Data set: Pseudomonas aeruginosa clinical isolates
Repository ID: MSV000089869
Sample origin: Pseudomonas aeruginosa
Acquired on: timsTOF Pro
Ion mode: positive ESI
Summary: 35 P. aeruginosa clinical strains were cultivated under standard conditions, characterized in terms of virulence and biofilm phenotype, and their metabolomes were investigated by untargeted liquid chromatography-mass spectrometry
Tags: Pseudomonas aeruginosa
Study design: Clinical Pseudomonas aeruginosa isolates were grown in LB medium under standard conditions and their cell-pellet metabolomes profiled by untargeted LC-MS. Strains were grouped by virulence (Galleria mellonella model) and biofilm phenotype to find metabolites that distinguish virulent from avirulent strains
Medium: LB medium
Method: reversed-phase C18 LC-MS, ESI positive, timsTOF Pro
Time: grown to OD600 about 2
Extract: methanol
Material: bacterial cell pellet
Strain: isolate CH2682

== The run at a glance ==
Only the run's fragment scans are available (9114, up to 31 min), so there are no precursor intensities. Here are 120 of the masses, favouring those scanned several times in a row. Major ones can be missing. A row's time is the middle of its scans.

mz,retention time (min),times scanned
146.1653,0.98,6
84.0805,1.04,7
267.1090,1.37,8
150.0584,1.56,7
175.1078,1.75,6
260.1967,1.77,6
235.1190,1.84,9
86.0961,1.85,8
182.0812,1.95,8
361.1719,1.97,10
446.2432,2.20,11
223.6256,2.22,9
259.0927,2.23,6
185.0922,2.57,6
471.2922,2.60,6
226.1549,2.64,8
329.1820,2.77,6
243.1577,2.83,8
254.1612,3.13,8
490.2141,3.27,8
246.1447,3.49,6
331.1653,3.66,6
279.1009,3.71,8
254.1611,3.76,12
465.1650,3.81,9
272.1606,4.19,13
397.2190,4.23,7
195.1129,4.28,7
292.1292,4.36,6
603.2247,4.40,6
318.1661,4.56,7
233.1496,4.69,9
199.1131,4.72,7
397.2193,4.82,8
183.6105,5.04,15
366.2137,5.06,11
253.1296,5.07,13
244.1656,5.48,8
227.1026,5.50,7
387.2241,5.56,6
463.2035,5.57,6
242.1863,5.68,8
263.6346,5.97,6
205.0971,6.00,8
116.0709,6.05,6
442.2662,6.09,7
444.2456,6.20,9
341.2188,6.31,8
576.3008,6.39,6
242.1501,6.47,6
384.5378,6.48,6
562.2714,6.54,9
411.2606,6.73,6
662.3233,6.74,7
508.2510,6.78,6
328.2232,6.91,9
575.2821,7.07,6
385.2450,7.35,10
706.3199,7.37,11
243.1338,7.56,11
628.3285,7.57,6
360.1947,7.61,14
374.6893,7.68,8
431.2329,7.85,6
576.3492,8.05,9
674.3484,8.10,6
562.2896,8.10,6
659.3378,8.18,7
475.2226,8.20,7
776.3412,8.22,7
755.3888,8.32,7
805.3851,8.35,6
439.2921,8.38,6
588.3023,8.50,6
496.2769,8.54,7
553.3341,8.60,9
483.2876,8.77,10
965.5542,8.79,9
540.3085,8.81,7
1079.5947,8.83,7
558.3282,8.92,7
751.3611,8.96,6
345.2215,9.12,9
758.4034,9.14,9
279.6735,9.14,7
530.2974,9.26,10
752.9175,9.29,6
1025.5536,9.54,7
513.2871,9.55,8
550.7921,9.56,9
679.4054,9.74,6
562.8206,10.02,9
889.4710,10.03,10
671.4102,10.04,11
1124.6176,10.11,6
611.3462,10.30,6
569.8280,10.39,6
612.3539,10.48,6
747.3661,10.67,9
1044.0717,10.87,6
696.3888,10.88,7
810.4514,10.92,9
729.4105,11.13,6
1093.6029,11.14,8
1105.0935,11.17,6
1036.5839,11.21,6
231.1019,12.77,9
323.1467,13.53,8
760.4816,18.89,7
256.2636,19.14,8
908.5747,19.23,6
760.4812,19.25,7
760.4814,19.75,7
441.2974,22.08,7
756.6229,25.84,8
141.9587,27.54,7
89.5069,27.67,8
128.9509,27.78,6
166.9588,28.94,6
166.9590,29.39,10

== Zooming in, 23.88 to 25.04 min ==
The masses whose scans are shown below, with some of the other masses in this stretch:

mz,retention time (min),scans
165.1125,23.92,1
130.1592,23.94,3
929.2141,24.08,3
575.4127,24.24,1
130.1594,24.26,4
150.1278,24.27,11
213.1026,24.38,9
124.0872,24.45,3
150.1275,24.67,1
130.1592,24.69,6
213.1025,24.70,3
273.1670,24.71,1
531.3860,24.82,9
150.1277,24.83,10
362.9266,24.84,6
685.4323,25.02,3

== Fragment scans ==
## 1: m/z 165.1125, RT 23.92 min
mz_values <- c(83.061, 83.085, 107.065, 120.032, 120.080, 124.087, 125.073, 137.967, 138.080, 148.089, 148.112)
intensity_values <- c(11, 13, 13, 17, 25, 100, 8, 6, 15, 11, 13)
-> By mass alone: 124.087 C6H10N3+, 83.061 C4H7N2+.

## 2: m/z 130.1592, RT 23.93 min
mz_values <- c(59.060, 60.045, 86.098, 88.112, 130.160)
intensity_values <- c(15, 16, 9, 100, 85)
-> The ion is C8H20N+. (p = 0.99).
Assigned peaks: 88.112 = C5H14N+ (loss of C3H6); 130.160 = precursor

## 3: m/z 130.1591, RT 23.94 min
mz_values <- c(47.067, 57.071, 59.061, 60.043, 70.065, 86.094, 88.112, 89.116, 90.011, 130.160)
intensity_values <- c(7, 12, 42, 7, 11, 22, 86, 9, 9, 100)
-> The ion is C8H20N+. (p = 0.99). Likely class: Organonitrogen compounds.
Assigned peaks: 57.071 = C4H9+ (loss of C4H11N); 88.112 = C5H14N+ (loss of C3H6); 130.160 = precursor

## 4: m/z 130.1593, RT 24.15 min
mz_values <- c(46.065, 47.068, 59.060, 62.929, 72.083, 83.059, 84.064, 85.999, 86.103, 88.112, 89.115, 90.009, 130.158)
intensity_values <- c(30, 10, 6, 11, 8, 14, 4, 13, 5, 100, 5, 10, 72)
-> The ion is C8H20N+. (p = 0.99).
Assigned peaks: 46.065 = C2H8N+ (loss of C6H12); 88.112 = C5H14N+ (loss of C3H6); 130.158 = precursor

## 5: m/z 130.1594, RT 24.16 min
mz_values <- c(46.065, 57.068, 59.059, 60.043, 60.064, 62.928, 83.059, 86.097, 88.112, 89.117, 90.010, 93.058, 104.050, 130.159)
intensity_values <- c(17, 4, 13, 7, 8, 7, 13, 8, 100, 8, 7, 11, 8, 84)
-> The ion is C8H20N+. (p = 0.99).
Assigned peaks: 46.065 = C2H8N+ (loss of C6H12); 86.097 = C5H12N+ (loss of C3H8); 88.112 = C5H14N+ (loss of C3H6); 130.159 = precursor

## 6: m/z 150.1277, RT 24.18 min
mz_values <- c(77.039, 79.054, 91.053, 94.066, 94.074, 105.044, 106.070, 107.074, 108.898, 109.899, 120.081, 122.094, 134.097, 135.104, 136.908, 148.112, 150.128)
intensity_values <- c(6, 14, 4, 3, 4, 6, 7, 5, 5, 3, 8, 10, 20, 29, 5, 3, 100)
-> The ion is C10H16N+. (p = 0.99).
Assigned peaks: 77.039 = C6H5+ (loss of C4H11N); 79.054 = C6H7+ (loss of C4H9N); 94.066 = C6H8N+ (loss of C4H8); 107.074 = C7H9N+•; 120.081 = C8H10N+ (loss of C2H6); 134.097 = C9H12N+ (loss of CH4); 135.104 = C9H13N+•; 150.128 = precursor

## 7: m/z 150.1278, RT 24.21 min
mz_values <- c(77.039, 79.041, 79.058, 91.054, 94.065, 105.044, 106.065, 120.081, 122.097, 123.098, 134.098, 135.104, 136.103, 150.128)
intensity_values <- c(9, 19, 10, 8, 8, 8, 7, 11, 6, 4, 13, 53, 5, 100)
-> The ion is C10H16N+. (p = 1.00).
Assigned peaks: 77.039 = C6H5+ (loss of C4H11N); 91.054 = C7H7+ (loss of C3H9N); 94.065 = C6H8N+ (loss of C4H8); 106.065 = C7H8N+ (loss of C3H8); 120.081 = C8H10N+ (loss of C2H6); 122.097 = C8H12N+ (loss of C2H4); 135.104 = C9H13N+•; 150.128 = precursor

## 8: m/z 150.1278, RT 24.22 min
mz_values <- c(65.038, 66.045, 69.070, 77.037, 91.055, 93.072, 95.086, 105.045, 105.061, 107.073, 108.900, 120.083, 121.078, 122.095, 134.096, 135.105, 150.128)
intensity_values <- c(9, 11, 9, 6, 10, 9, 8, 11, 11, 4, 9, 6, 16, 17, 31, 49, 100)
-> The ion is C10H16N+. (p = 0.94).
Assigned peaks: 65.038 = C5H5+ (loss of C5H11N); 69.070 = C5H9+ (loss of C5H7N); 91.055 = C7H7+ (loss of C3H9N); 95.086 = C7H11+ (loss of C3H5N); 134.096 = C9H12N+ (loss of CH4); 135.105 = C9H13N+•; 150.128 = precursor

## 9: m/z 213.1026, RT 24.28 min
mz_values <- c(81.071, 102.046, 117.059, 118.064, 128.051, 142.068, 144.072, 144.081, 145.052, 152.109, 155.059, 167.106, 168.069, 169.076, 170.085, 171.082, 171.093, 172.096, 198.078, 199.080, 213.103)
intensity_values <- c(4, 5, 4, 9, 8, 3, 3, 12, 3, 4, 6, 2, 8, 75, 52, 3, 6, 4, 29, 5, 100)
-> Putatively Harmine (C13H12N2O, [M+H]+): COc1ccc2c(c1)[nH]c1c(C)nccc12.
Assigned peaks: 144.081 = C10H10N+ (loss of C3H3NO); 168.069 = C11H8N2+•; 169.076 = C11H9N2+ (loss of C2H4O); 170.085 = C11H10N2+•; 198.078 = C12H10N2O+•; 213.103 = precursor

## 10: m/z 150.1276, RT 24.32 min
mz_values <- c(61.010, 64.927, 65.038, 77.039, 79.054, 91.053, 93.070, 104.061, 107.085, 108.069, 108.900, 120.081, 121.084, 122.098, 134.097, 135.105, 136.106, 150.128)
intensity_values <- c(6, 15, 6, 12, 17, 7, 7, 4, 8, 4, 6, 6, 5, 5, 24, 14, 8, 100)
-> The ion is C10H16N+. (p = 0.95).
Assigned peaks: 65.038 = C5H5+ (loss of C5H11N); 77.039 = C6H5+ (loss of C4H11N); 79.054 = C6H7+ (loss of C4H9N); 91.053 = C7H7+ (loss of C3H9N); 93.070 = C7H9+ (loss of C3H7N); 107.085 = C8H11+ (loss of C2H5N); 120.081 = C8H10N+ (loss of C2H6); 134.097 = C9H12N+ (loss of CH4); 135.105 = C9H13N+•; 150.128 = precursor

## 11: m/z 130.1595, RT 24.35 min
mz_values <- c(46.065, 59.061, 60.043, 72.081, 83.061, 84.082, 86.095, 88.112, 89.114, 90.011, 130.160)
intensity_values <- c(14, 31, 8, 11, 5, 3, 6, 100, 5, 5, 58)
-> The ion is C8H20N+. (p = 0.99). Likely class: Organonitrogen compounds.
Assigned peaks: 46.065 = C2H8N+ (loss of C6H12); 72.081 = C4H10N+ (loss of C4H10); 88.112 = C5H14N+ (loss of C3H6); 130.160 = precursor

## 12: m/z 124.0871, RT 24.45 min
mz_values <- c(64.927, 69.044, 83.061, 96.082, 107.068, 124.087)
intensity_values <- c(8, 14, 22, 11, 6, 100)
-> The ion is C6H10N3+. (p = 1.00).
Assigned peaks: 69.044 = C3H5N2+ (loss of C3H5N); 83.061 = C4H7N2+ (loss of C2H3N); 124.087 = precursor

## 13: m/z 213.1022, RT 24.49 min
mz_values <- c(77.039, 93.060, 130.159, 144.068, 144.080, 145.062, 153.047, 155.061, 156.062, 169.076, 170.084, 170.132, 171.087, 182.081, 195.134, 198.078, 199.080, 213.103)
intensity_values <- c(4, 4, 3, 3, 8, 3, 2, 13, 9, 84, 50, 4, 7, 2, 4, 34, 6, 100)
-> Putatively Harmine (C13H12N2O, [M+H]+): COc1ccc2c(c1)[nH]c1c(C)nccc12.
Assigned peaks: 144.080 = C10H10N+ (loss of C3H3NO); 155.061 = C10H7N2+ (loss of C3H6O); 169.076 = C11H9N2+ (loss of C2H4O); 170.084 = C11H10N2+•; 198.078 = C12H10N2O+•; 213.103 = precursor

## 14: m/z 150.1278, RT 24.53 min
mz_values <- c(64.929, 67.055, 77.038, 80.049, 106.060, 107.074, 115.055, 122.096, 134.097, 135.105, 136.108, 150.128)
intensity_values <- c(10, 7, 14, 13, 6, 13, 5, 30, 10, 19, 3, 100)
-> The ion is C10H16N+. (p = 0.98).
Assigned peaks: 67.055 = C5H7+ (loss of C5H9N); 77.038 = C6H5+ (loss of C4H11N); 80.049 = C5H6N+ (loss of C5H10); 107.074 = C7H9N+•; 122.096 = C8H12N+ (loss of C2H4); 134.097 = C9H12N+ (loss of CH4); 135.105 = C9H13N+•; 150.128 = precursor

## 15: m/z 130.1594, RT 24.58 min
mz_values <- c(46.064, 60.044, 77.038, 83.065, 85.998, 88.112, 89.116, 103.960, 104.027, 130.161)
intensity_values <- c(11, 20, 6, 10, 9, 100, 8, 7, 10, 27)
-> The ion is C8H20N+. (p = 0.99). Likely class: Organonitrogen compounds.
Assigned peaks: 88.112 = C5H14N+ (loss of C3H6)

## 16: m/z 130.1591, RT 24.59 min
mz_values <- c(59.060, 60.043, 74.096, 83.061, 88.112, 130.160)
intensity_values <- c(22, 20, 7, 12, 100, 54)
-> The ion is C8H20N+. (p = 0.99).
Assigned peaks: 74.096 = C4H12N+ (loss of C4H8); 88.112 = C5H14N+ (loss of C3H6); 130.160 = precursor

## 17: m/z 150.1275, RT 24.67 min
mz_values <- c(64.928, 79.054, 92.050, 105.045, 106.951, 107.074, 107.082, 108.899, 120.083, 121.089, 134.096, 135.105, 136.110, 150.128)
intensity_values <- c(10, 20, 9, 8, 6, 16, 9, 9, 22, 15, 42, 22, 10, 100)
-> The ion is C10H16N+. (p = 1.00).
Assigned peaks: 79.054 = C6H7+ (loss of C4H9N); 92.050 = C6H6N+ (loss of C4H10); 107.074 = C7H9N+•; 121.089 = C8H11N+•; 134.096 = C9H12N+ (loss of CH4); 135.105 = C9H13N+•; 150.128 = precursor

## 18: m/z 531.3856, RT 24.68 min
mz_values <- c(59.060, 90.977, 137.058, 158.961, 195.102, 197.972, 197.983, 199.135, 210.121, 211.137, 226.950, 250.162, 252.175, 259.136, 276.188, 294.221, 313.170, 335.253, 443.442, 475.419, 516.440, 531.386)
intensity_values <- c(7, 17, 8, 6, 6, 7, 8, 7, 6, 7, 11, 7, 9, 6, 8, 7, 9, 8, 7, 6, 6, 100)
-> By mass alone: 59.060 C2H7N2+.

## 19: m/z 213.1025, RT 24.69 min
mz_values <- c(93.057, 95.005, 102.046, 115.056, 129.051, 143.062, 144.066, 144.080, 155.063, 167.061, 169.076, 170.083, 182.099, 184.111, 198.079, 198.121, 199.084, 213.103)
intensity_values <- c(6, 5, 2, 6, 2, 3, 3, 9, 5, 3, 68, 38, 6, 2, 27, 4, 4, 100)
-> Harmine, C13H12N2O, [M+H]+, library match (level 2). SMILES COc1ccc2c(c1)[nH]c1c(C)nccc12.
Assigned peaks: 144.080 = C10H10N+ (loss of C3H3NO); 169.076 = C11H9N2+ (loss of C2H4O); 170.083 = C11H10N2+•; 198.079 = C12H10N2O+•; 213.103 = precursor

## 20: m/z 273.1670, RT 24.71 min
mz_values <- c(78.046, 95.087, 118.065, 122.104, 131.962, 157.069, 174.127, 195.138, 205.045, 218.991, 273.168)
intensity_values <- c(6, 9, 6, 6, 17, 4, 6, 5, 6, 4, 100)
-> By mass alone: 174.127 C12H16N+, 118.065 C8H8N+.

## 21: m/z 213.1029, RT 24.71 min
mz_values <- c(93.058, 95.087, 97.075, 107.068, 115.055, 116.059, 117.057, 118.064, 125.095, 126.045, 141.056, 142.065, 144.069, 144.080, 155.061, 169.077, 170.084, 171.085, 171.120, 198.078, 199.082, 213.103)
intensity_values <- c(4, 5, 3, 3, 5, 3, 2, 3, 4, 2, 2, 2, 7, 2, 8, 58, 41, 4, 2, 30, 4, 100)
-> Putatively Harmine (C13H12N2O, [M+H]+): COc1ccc2c(c1)[nH]c1c(C)nccc12.
Assigned peaks: 115.055 = C9H7+ (loss of C4H6N2O); 142.065 = C10H8N+ (loss of C3H5NO); 155.061 = C10H7N2+ (loss of C3H6O); 169.077 = C11H9N2+ (loss of C2H4O); 170.084 = C11H10N2+•; 198.078 = C12H10N2O+•; 213.103 = precursor

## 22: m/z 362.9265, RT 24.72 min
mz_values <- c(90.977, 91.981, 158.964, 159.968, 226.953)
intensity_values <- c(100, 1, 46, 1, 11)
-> Reads as salt cluster ion. (p = 0.94)

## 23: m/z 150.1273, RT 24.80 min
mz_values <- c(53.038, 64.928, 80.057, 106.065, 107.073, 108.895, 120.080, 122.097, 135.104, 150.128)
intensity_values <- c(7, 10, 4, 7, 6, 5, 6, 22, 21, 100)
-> The ion is C10H16N+. (p = 1.00).
Assigned peaks: 53.038 = C4H5+ (loss of C6H11N); 106.065 = C7H8N+ (loss of C3H8); 107.073 = C7H9N+•; 122.097 = C8H12N+ (loss of C2H4); 135.104 = C9H13N+•; 150.128 = precursor

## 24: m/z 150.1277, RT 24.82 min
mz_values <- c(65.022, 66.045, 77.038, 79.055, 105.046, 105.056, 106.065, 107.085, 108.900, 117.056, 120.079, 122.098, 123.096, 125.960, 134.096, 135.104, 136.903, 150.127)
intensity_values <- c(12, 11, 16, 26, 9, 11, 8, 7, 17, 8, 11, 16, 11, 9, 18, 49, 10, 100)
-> The ion is C10H16N+. (p = 0.99).
Assigned peaks: 77.038 = C6H5+ (loss of C4H11N); 79.055 = C6H7+ (loss of C4H9N); 106.065 = C7H8N+ (loss of C3H8); 107.085 = C8H11+ (loss of C2H5N); 134.096 = C9H12N+ (loss of CH4); 135.104 = C9H13N+•; 150.127 = precursor

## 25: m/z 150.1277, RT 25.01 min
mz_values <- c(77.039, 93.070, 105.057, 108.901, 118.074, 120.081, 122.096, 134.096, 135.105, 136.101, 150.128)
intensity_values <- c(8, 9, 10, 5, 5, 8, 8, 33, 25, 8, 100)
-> The ion is C10H16N+. (p = 0.98).
Assigned peaks: 77.039 = C6H5+ (loss of C4H11N); 93.070 = C7H9+ (loss of C3H7N); 120.081 = C8H10N+ (loss of C2H6); 122.096 = C8H12N+ (loss of C2H4); 134.096 = C9H12N+ (loss of CH4); 135.105 = C9H13N+•; 150.128 = precursor
Structure candidates, most likely first: 5% 2,5-diethyl-1-methylpyridin-1-ium, CCc1ccc(CC)[n+](C)c1 as [M]+; 4% 2,6-Diethylaniline, CCc1cccc(CC)c1N as [M+H]+; 3% 4-ethyl-N,N-dimethylaniline, CCc1ccc(N(C)C)cc1 as [M+H]+; 88% something else

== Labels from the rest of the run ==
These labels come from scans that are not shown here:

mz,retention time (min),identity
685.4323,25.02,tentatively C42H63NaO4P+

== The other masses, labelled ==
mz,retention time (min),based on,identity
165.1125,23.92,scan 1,unlabelled
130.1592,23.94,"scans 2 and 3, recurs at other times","C8H20N+ (perhaps background, or a peak's tail)"
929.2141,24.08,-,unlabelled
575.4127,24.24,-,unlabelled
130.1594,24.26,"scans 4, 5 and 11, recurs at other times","C8H20N+ (perhaps background, or a peak's tail)"
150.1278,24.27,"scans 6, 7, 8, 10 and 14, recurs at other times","C10H16N+ (perhaps background, or a peak's tail)"
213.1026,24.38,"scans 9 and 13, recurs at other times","putatively Harmine, C13H12N2O [M+H]+ (perhaps background, or a peak's tail)"
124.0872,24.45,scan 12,C6H10N3+
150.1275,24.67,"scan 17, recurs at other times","C10H16N+ (perhaps background, or a peak's tail)"
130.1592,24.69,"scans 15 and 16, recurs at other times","C8H20N+ (perhaps background, or a peak's tail)"
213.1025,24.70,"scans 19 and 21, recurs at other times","putatively Harmine, C13H12N2O [M+H]+ (perhaps background, or a peak's tail)"
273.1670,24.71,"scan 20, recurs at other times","unlabelled (perhaps background, or a peak's tail)"
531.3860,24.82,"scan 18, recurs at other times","unlabelled (perhaps background, or a peak's tail)"
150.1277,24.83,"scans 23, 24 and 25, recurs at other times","C10H16N+ (perhaps background, or a peak's tail)"
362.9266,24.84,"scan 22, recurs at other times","probably a salt cluster ion (perhaps background, or a peak's tail)"